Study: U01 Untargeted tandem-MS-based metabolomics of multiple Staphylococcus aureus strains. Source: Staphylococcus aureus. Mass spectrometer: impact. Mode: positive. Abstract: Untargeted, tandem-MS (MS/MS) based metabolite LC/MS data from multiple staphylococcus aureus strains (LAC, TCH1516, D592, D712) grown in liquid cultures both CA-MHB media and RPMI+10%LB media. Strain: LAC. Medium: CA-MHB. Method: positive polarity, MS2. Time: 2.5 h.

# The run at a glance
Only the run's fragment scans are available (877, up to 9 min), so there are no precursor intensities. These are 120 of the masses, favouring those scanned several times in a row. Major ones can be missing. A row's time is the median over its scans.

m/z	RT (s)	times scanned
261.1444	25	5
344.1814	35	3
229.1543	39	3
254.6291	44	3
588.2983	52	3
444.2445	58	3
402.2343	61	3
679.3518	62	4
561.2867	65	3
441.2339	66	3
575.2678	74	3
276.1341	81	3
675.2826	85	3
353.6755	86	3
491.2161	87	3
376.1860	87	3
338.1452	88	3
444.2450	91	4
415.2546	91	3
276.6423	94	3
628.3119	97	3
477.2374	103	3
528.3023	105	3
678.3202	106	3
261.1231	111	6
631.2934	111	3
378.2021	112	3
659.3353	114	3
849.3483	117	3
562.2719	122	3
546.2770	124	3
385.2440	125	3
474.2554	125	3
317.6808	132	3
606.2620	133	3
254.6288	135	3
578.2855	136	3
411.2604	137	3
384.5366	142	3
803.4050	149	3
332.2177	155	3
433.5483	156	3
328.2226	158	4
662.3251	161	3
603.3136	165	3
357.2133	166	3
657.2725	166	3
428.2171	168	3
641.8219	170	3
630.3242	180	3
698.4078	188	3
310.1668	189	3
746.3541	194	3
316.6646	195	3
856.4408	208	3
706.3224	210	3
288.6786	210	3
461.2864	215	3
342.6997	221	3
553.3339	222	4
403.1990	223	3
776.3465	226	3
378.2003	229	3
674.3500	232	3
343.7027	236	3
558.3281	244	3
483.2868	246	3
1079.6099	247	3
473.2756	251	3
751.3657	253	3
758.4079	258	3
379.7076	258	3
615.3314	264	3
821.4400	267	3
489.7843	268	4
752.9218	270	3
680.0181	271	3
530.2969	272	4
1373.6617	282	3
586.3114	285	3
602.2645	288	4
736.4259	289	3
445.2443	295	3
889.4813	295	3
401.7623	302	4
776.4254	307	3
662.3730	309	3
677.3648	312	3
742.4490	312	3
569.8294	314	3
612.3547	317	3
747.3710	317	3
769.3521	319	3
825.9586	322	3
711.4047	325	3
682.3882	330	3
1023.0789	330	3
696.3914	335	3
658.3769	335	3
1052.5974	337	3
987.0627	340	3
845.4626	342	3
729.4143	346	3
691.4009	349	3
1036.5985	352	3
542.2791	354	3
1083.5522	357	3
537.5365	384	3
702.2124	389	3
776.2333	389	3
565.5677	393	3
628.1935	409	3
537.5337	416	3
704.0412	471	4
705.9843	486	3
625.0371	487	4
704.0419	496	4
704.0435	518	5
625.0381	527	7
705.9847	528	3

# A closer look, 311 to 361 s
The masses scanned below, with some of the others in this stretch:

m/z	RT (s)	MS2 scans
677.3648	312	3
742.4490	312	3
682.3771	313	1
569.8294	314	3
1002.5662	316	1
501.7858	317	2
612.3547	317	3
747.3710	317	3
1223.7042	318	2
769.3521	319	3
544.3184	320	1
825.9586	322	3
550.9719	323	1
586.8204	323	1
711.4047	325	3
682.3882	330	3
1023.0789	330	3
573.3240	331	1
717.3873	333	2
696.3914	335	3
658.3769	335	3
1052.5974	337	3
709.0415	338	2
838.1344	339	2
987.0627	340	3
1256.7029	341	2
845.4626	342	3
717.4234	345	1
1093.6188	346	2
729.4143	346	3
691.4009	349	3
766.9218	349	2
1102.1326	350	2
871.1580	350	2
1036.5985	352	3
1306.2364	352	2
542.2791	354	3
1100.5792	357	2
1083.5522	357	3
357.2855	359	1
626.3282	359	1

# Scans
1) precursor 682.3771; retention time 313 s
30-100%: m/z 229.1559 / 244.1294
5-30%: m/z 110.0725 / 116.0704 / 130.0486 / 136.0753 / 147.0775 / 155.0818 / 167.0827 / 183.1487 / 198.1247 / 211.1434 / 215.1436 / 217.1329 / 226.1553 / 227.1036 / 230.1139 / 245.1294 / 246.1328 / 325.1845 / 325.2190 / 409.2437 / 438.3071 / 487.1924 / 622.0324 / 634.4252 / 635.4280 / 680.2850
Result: Best ion formula, uncertain: C31H52N7O10+. Estimated probability 0.59.
Peaks:
- 245.1294 C19H17+
- 217.1329 C13H17N2O+
- 215.1436 C15H19O+
- 211.1434 C11H19N2O2+
- 183.1487 C10H19N2O+
- 155.0818 C7H11N2O2+
- 136.0753 C8H10NO+
- 130.0486 C5H8NO3+
- 116.0704 C5H10NO2+

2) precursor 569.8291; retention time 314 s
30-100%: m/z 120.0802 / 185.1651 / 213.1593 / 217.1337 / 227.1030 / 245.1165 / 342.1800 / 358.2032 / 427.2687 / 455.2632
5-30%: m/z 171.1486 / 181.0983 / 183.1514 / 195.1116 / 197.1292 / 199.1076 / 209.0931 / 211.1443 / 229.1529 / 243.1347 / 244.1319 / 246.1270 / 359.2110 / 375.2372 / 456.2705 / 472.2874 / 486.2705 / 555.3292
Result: Low-mass fragments fit 120.0802 C8H10N+. Commonly read as 120.0802 (phenylalanine immonium), though other structures fit. No formula scored well. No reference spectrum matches.

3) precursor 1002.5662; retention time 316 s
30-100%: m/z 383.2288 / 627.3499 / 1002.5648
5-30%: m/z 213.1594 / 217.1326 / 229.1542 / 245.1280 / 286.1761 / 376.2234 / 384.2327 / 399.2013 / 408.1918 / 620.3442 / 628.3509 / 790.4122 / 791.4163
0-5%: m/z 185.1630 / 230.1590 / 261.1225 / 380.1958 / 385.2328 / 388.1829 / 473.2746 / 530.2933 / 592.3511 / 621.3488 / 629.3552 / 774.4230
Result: Ion C52H76N9O11+, likely [M+H]+ of C52H75N9O11; structure open. Estimated probability 0.88.
Peaks:
- 1002.5648 C52H76N9O11+ precursor
- 245.1280 C14H17N2O2+
- 229.1542 C11H21N2O3+
- 217.1326 C13H17N2O+
- 213.1594 C11H21N2O2+

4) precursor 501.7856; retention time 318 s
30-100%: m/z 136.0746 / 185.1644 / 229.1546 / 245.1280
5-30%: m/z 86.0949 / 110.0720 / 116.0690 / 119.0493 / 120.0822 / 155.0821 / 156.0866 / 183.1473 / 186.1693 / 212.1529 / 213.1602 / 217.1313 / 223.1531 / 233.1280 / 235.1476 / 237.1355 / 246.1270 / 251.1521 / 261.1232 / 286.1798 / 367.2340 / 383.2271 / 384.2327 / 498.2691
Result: Low-mass fragments fit 116.0690 C5H10NO2+, 86.0949 C5H12N+. Commonly read as 86.0949 (leucine or isoleucine immonium), though other structures fit. No formula scored well. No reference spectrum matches.

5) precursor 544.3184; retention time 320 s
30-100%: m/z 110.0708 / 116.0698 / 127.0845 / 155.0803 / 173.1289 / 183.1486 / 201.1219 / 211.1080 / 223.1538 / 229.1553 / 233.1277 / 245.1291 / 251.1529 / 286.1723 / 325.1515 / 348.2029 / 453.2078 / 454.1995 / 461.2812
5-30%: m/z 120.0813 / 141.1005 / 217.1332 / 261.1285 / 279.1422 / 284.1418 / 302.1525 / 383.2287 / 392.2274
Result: Low-mass fragments fit 120.0813 C8H10N+, 116.0698 C5H10NO2+. Commonly read as 120.0813 (phenylalanine immonium), though other structures fit. No formula scored well. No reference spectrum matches.

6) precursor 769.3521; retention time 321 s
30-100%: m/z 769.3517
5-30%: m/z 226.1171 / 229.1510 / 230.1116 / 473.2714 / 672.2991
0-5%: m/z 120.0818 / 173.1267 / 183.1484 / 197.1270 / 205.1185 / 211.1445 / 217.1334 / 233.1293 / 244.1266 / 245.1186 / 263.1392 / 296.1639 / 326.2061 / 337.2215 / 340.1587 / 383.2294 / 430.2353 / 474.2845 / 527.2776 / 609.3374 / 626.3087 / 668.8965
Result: Ion C39H50N6NaO9+, likely [M+Na]+ of C39H50N6O9; structure open. Another ion of the same compound would help confirm this. Estimated probability 0.83.
Peaks:
- 769.3517 C39H50N6NaO9+ precursor
- 296.1639 C19H22NO2+
- 229.1510 C9H22N2NaO3+
- 217.1334 C13H17N2O+
- 197.1270 C10H17N2O2+
- 183.1484 C10H19N2O+
- 173.1267 C8H17N2O2+

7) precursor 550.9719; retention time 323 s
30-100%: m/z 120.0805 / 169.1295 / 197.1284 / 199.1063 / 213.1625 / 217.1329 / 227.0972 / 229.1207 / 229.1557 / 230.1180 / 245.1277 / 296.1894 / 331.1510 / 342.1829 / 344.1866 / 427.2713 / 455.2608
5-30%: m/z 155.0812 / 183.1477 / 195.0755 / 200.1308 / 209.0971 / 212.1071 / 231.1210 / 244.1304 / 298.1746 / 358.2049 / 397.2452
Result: Low-mass fragments fit 120.0805 C8H10N+. Commonly read as 120.0805 (phenylalanine immonium), though other structures fit. No formula scored well. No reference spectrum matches.

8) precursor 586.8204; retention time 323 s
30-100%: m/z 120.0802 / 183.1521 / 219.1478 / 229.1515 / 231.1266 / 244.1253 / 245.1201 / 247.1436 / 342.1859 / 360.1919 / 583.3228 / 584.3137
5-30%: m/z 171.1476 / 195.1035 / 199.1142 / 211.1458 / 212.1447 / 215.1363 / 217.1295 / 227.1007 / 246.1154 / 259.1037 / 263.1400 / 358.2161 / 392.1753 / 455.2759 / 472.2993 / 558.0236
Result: Low-mass fragments fit 120.0802 C8H10N+. Commonly read as 120.0802 (phenylalanine immonium), though other structures fit. No formula scored well. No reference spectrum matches.

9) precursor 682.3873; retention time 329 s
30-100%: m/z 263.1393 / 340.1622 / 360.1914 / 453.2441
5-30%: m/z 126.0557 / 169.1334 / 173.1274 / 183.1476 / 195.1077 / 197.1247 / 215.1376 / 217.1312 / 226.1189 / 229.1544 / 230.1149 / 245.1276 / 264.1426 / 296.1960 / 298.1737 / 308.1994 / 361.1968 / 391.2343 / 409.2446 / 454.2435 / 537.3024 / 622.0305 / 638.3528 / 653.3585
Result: Low-mass fragments fit 126.0557 C6H8NO2+. No formula scored well. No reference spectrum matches.

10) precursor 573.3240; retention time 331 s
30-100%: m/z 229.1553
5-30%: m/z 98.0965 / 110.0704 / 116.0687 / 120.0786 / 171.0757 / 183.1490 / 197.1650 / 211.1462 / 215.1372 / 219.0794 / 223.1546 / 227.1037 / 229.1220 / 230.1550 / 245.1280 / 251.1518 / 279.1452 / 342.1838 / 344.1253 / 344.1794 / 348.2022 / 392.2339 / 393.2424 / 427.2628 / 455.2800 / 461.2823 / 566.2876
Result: Best ion formula, uncertain: C25H45N6O9+. Estimated probability 0.51.
Peaks:
- 455.2800 C17H39N6O8+
- 393.2424 C15H33N6O6+
- 344.1794 C15H26N3O6+
- 342.1838 C12H28N3O8+
- 251.1518 C17H19N2+
- 245.1280 C14H17N2O2+
- 229.1553 C11H21N2O3+
- 229.1220 C15H17O2+
- 219.0794 C16H11O+
- 215.1372 C10H19N2O3+
- 211.1462 C16H19+
- 197.1650 C11H21N2O+
- 183.1490 C10H19N2O+
- 171.0757 C7H11N2O3+
- 110.0704 C5H8N3+
- 98.0965 C6H12N+

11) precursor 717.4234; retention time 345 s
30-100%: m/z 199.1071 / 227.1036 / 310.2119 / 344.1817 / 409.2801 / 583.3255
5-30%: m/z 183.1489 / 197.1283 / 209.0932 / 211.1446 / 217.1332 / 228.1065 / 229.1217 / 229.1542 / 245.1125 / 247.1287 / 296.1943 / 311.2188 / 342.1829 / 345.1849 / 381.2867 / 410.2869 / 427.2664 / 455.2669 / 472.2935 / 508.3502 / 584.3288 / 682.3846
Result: Precursor loses H2O + NH3 to 682.3846. No formula scored well. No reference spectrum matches.

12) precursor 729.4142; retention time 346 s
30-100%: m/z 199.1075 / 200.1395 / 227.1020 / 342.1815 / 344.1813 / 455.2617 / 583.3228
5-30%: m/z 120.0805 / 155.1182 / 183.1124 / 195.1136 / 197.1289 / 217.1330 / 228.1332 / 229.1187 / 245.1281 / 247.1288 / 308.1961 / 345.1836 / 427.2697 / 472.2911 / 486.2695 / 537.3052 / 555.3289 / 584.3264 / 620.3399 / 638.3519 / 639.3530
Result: Precursor loses C3H9NO2 to 638.3519. Low-mass fragments fit 155.1182 C8H15N2O+, 120.0805 C8H10N+. Commonly read as 120.0805 (phenylalanine immonium), though other structures fit. No formula scored well. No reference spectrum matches.

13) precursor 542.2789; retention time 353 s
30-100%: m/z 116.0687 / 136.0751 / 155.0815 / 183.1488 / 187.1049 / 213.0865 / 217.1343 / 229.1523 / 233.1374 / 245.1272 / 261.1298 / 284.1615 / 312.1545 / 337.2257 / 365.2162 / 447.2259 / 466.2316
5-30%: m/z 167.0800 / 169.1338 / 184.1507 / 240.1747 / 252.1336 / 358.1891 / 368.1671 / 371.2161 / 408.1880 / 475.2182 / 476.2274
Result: Low-mass fragments fit 169.1338 C9H17N2O+, 116.0687 C5H10NO2+. No formula scored well. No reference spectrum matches.

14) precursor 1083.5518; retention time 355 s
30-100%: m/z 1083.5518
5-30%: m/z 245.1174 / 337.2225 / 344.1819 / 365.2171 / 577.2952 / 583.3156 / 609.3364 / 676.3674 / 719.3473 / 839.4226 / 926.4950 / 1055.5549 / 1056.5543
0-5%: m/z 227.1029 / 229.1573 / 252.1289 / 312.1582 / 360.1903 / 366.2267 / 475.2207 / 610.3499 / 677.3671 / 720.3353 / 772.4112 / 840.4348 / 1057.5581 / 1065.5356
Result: Precursor loses H2O to 1065.5356, CO to 1055.5549. No formula scored well. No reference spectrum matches.

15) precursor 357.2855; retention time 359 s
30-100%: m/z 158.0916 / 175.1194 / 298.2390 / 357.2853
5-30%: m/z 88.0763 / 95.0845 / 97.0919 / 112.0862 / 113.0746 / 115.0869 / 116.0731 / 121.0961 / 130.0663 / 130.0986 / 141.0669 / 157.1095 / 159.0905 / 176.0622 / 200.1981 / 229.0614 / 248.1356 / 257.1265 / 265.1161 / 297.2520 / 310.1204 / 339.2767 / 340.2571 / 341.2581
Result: [M+H]+ of C18H36N4O3; a weak lead is Arg-C12:0, CCCCCCCCCCCC(=O)NC(CCCNC(=N)N)C(=O)O or something close to it. Estimated probability 0.61.
Peaks:
- 357.2853 C18H37N4O3+ precursor
- 340.2571 C18H34N3O3+ loss of NH3
- 339.2767 C18H35N4O2+ loss of H2O
- 297.2520 C17H33N2O2+ loss of CH4N2O
- 159.0905 C10H11N2+
- 158.0916 C6H12N3O2+
- 121.0961 C4H13N2O2+
- 115.0869 C5H11N2O+
- 112.0862 C5H10N3+
- 95.0845 C7H11+
- 88.0763 C4H10NO+

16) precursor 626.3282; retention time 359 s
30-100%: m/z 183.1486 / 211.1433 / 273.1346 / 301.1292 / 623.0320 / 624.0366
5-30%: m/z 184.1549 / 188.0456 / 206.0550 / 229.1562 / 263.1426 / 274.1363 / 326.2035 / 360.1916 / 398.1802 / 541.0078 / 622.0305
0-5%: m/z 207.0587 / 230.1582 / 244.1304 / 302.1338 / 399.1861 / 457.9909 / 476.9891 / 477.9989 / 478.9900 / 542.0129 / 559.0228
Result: Ion C31H44N7O7+, likely [M+H]+ of C31H43N7O7; structure open. Estimated probability 0.94.
Peaks:
- 398.1802 C20H24N5O4+
- 211.1433 C11H19N2O2+
- 206.0550 C9H8N3O3+
- 183.1486 C10H19N2O+

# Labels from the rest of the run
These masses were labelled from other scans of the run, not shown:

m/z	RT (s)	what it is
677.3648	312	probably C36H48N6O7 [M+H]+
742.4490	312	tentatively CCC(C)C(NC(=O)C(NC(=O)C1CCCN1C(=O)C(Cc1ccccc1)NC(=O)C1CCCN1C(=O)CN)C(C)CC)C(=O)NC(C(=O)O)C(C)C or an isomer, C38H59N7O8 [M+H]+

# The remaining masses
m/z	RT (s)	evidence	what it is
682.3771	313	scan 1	tentatively C31H52N7O10+
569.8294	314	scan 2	unknown
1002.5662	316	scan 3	probably C52H75N9O11 [M+H]+
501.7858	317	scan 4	unknown
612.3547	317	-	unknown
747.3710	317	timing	probably [M+H]+ of the molecule that gives 769.3521 (C39H50N6O9)
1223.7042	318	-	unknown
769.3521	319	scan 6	probably C39H50N6O9 [M+Na]+
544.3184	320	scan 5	unknown
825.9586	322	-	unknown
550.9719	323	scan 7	unknown
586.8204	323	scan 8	unknown
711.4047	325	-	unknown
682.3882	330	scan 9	unknown
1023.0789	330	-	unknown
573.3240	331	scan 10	tentatively C25H45N6O9+
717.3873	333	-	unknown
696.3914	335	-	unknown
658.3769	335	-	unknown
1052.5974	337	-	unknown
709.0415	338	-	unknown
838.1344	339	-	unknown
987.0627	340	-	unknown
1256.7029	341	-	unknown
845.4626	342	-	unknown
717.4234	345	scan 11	unknown
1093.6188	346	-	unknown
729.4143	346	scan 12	unknown
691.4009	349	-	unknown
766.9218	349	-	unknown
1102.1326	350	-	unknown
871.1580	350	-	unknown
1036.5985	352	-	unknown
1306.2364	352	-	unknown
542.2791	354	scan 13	unknown
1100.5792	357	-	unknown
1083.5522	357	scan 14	unknown
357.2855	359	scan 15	tentatively Arg-C12:0 or an isomer, C18H36N4O3 [M+H]+
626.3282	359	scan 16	probably C31H43N7O7 [M+H]+

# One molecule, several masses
- At 319 s, 2 masses probably come from one molecule, C39H50N6O9: 769.3521 [M+Na]+ and 747.3710 [M+H]+.